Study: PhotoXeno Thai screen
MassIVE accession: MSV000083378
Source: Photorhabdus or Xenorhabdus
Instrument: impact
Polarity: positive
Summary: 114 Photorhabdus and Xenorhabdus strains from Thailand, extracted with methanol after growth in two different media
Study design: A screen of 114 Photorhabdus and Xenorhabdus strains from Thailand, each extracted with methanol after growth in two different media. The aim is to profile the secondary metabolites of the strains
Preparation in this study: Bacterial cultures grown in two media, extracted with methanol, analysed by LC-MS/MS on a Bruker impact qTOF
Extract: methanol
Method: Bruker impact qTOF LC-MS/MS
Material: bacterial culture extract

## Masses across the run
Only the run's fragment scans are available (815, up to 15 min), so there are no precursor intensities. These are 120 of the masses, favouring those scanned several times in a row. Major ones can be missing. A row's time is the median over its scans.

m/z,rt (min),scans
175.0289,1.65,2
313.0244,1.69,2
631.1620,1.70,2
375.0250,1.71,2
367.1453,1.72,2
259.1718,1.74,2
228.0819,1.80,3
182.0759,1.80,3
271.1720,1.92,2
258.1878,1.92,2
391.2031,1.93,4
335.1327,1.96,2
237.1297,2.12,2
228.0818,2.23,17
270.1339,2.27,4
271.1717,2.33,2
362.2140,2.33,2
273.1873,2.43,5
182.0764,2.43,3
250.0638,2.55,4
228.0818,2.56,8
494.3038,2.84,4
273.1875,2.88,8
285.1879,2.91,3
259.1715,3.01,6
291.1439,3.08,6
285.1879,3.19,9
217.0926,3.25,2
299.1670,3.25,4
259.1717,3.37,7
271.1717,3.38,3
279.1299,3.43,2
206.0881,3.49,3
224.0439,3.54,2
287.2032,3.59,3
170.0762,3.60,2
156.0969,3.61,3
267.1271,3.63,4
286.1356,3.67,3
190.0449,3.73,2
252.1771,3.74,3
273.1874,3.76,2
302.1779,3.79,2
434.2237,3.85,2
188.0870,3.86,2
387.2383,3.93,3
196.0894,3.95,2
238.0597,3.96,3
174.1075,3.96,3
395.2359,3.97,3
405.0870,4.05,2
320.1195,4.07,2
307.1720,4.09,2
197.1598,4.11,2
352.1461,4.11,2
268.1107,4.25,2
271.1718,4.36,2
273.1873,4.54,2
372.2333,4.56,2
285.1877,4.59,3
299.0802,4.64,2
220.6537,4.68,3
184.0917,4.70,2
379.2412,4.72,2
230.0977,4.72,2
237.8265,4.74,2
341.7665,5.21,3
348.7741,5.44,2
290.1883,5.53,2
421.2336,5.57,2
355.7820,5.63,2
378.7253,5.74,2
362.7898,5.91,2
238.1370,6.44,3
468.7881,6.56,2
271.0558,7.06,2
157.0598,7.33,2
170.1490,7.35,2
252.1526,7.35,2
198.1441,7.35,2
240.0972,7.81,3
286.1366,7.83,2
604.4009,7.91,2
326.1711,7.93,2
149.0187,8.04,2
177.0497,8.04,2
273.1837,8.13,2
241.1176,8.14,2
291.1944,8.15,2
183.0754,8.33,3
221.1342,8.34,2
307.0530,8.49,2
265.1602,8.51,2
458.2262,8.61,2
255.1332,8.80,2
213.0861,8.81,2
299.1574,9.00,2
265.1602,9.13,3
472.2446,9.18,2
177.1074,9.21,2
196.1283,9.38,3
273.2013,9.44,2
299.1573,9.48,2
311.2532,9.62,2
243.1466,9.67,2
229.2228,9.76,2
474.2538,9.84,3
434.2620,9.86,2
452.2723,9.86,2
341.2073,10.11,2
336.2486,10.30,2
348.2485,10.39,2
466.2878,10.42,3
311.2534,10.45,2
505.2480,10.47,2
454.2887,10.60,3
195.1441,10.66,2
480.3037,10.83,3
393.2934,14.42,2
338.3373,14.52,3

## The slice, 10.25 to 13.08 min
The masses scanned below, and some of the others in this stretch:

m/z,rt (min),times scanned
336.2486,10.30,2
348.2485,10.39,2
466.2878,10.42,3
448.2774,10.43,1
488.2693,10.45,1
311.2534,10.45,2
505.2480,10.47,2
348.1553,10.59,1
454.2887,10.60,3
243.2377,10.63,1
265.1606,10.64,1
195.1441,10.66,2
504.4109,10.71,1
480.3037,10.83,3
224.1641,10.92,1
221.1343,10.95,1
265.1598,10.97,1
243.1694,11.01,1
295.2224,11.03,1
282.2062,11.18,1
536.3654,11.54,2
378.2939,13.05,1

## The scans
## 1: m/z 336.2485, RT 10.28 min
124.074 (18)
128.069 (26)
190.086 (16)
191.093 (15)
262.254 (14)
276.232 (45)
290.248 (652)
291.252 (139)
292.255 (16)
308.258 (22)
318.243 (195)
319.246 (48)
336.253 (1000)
Ion formula probably C20H34NO3+. (p = 0.60).
Assigned peaks:
  336.253 C20H34NO3+ precursor
  318.243 C20H32NO2+ (loss of H2O)
  290.248 C19H32NO+ (loss of CH2O2)
  276.232 C18H30NO+ (loss of C2H4O2)
  128.069 C6H10NO2+

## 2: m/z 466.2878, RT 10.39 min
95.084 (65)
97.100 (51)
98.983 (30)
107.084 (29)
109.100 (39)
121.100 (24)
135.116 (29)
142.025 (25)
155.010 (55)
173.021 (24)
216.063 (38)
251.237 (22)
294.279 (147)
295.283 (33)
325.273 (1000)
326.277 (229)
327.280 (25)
LPE 17:1, C22H44NO7P, [M+H]+; lysophosphatidylethanolamine by its class-specific fragments.
Assigned peaks:
  325.273 C20H37O3+
  294.279 C19H36NO+
  155.010 C3H8O5P+
  97.100 C7H13+
  95.084 C7H11+

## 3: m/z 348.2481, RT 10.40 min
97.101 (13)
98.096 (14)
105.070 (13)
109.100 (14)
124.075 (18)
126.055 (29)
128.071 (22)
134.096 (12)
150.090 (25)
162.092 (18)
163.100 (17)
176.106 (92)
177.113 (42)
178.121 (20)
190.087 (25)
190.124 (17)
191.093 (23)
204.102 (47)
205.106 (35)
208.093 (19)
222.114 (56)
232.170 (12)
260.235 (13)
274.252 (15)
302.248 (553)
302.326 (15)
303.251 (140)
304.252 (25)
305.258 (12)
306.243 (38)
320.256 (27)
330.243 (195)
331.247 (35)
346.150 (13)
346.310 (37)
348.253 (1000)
Ion formula probably C21H34NO3+. (p = 0.76).
Assigned peaks:
  348.253 C21H34NO3+ precursor
  330.243 C21H32NO2+ (loss of H2O)
  320.256 C20H34NO2+ (loss of CO)
  306.243 C19H32NO2+ (loss of C2H2O)
  302.248 C20H32NO+ (loss of CH2O2)
  204.102 C12H14NO2+
  190.087 C11H12NO2+
  176.106 C11H14NO+
  150.090 C9H12NO+
  126.055 C6H8NO2+

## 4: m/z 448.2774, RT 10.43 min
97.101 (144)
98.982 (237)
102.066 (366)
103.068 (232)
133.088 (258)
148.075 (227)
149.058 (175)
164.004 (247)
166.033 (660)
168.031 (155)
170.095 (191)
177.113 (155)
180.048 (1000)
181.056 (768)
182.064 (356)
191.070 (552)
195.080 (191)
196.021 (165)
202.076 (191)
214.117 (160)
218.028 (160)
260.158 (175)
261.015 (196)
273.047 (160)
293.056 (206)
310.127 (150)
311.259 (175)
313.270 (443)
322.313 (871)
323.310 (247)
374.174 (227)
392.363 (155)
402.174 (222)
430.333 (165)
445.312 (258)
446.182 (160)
Composition C22H43NO6P+; not identified further. This ion alone may not settle the call.

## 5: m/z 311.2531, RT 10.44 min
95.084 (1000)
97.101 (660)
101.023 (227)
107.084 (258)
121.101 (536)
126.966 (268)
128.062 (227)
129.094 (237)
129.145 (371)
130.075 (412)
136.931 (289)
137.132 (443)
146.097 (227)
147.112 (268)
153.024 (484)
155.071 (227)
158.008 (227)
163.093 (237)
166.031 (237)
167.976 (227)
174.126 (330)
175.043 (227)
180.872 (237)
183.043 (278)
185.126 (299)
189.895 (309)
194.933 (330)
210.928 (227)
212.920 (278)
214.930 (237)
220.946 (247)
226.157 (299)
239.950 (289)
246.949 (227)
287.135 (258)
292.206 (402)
Small ions: 137.132 C10H17+, 97.101 C7H13+. Tentative formulas, best first: C19H35O3+ 0.09.

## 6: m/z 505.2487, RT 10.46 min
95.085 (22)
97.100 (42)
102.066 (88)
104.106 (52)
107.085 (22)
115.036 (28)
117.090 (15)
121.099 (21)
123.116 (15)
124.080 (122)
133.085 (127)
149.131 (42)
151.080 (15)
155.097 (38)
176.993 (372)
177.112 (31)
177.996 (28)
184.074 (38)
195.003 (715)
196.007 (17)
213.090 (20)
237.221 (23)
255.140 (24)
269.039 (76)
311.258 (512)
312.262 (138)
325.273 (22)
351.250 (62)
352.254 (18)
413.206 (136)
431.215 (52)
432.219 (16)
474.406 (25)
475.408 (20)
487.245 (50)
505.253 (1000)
Lipid LPG 16:1 (C22H43O9P, [M+Na]+); chains and positions are not fixed. (p = 0.94).
Assigned peaks:
  505.253 C22H43NaO9P+ precursor
  487.245 C22H41NaO8P+ (loss of H2O)
  311.258 C19H35O3+
  177.112 C8H17O4+
  149.131 C11H17+
  133.085 C6H13O3+
  97.100 C7H13+

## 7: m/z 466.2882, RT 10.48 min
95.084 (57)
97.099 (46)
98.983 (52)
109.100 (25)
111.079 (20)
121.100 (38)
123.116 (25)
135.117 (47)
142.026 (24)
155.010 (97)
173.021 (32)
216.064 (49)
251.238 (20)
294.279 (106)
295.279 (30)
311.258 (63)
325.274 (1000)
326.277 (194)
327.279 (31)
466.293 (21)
Level 3: LPE 17:1 | C22H44NO7P | [M+H]+.
Assigned peaks:
  466.293 C22H45NO7P+ precursor
  325.274 C20H37O3+
  311.258 C19H35O3+
  294.279 C19H36NO+
  155.010 C3H8O5P+
  135.117 C10H15+
  98.983 H4O4P+
  97.099 C7H13+
  95.084 C7H11+

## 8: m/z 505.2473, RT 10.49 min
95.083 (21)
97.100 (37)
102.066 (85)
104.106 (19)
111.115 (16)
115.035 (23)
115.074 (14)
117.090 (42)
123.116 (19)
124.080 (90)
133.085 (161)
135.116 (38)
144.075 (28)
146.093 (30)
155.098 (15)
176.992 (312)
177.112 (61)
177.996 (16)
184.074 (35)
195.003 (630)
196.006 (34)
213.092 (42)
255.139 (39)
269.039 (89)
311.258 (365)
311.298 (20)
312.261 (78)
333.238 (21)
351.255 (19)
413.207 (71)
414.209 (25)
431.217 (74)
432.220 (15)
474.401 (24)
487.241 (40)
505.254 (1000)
Ion C22H43NaO9P+, likely [M+Na]+ of C22H43O9P; structure open. (p = 0.98). Class: Glycerophospholipids.
Assigned peaks:
  505.254 C22H43NaO9P+ precursor
  487.241 C22H41NaO8P+ (loss of H2O)
  311.258 C19H35O3+
  255.139 C17H19O2+
  213.092 C14H13O2+
  177.112 C8H17O4+
  135.116 C10H15+
  133.085 C6H13O3+
  117.090 C6H13O2+
  97.100 C7H13+

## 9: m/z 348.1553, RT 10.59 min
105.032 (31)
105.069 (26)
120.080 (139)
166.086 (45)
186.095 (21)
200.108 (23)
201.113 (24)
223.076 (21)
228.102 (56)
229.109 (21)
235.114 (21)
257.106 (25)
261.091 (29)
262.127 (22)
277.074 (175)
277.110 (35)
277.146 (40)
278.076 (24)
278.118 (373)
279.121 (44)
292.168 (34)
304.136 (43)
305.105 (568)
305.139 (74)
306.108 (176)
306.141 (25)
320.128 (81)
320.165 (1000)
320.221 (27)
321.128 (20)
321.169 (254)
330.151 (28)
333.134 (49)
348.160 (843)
Tentative formulas, best first: C22H22NO3+ 0.27.

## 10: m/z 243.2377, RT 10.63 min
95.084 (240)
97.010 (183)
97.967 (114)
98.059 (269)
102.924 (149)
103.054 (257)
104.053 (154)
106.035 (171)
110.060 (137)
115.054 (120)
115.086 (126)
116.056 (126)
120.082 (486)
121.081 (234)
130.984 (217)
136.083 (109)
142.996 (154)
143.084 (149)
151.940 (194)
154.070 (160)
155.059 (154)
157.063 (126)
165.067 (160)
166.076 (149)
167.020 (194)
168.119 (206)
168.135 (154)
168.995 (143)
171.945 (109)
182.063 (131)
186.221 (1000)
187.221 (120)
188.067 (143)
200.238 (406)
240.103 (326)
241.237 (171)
Unassigned.

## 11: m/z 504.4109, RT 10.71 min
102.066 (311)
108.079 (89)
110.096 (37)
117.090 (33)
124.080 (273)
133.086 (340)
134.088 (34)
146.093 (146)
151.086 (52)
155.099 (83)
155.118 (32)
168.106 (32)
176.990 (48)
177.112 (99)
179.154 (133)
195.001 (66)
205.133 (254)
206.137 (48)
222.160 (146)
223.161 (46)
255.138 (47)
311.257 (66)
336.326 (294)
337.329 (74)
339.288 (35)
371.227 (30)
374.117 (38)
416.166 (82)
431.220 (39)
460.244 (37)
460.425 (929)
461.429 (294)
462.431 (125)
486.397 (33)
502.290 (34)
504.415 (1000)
Precursor loses CO2 to 460.425. Tentative formulas, best first: C30H54N3O3+ 0.42.

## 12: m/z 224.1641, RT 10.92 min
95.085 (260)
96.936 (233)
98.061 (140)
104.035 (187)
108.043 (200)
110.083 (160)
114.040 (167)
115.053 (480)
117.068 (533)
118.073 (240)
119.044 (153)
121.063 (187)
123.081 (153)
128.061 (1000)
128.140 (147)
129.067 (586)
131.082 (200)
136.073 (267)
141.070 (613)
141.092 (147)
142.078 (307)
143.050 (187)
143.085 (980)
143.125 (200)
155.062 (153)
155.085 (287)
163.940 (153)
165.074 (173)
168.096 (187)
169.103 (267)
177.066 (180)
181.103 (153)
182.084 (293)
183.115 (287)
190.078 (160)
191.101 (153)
Ion formula probably C13H22NO2+. Some main peaks are unassigned, so the spectrum may be mixed.

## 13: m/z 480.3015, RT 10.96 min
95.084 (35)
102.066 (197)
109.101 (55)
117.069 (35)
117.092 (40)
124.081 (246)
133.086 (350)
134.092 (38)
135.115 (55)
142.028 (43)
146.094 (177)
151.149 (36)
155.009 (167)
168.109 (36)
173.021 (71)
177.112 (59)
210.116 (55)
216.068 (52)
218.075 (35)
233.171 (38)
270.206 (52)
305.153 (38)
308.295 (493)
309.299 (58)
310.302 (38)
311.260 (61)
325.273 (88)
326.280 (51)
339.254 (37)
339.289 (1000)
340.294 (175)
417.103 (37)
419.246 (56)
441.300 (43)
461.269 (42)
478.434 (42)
A weak lead: LPE 18:1, C23H46NO7P, [M+H]+. (p = 0.64).
Assigned peaks:
  441.300 C21H46O7P+ (loss of C2HN)
  339.289 C21H39O3+
  325.273 C20H37O3+
  308.295 C20H38NO+
  270.206 C15H28NO3+
  177.112 C8H17O4+
  155.009 C3H8O5P+
  146.094 C10H12N+
  135.115 C10H15+
  133.086 C6H13O3+
  117.092 C6H13O2+
  109.101 C8H13+

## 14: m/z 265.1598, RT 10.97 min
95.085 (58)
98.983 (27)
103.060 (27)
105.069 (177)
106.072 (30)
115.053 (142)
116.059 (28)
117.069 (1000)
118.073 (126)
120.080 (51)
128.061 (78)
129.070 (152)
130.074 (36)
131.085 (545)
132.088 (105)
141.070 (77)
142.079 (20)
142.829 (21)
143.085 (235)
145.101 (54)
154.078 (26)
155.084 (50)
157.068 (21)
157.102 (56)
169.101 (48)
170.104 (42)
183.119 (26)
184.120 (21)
Tentative formulas, best first: C16H25OS+ 0.45; C19H21O+ 0.25.

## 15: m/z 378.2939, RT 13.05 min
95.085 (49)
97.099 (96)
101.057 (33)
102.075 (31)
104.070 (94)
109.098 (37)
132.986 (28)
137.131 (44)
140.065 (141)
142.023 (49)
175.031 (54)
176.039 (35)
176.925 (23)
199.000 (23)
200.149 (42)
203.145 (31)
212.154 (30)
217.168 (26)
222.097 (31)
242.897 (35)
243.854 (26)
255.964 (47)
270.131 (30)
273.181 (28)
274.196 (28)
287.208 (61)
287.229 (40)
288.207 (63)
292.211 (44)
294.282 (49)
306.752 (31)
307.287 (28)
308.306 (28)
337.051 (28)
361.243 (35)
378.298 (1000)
Precursor loses C3H9NO2 to 287.229. Small ions: 104.070 C4H10NO2+, 97.099 C7H13+.

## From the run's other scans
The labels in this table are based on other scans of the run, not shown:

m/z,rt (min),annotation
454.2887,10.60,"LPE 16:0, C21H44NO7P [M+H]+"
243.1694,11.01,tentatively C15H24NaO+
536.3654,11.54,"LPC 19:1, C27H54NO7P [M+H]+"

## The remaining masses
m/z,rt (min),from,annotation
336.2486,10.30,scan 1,tentatively C20H34NO3+
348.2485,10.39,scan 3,tentatively C21H34NO3+
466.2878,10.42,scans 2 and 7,"LPE 17:1, C22H44NO7P [M+H]+"
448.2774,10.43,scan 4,probably C22H43NO6P+
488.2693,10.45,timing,probably [M+Na]+ of the molecule that gives 466.2878 (LPE 17:1)
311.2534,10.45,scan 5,not assigned
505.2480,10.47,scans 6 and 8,"LPG 16:1, C22H43O9P [M+Na]+"
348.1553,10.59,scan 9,not assigned
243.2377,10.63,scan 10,not assigned
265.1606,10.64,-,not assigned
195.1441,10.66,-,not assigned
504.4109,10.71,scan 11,not assigned
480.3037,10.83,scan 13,"tentatively LPE 18:1, C23H46NO7P [M+H]+"
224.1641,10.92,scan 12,tentatively C13H22NO2+ (the spectrum may be mixed)
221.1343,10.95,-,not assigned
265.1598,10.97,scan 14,not assigned
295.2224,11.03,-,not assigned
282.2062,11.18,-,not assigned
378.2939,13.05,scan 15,not assigned

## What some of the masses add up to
- At 10.42 min, 2 masses probably come from one molecule, LPE 17:1 (C22H44NO7P): 466.2878 [M+H]+ and 488.2693 [M+Na]+.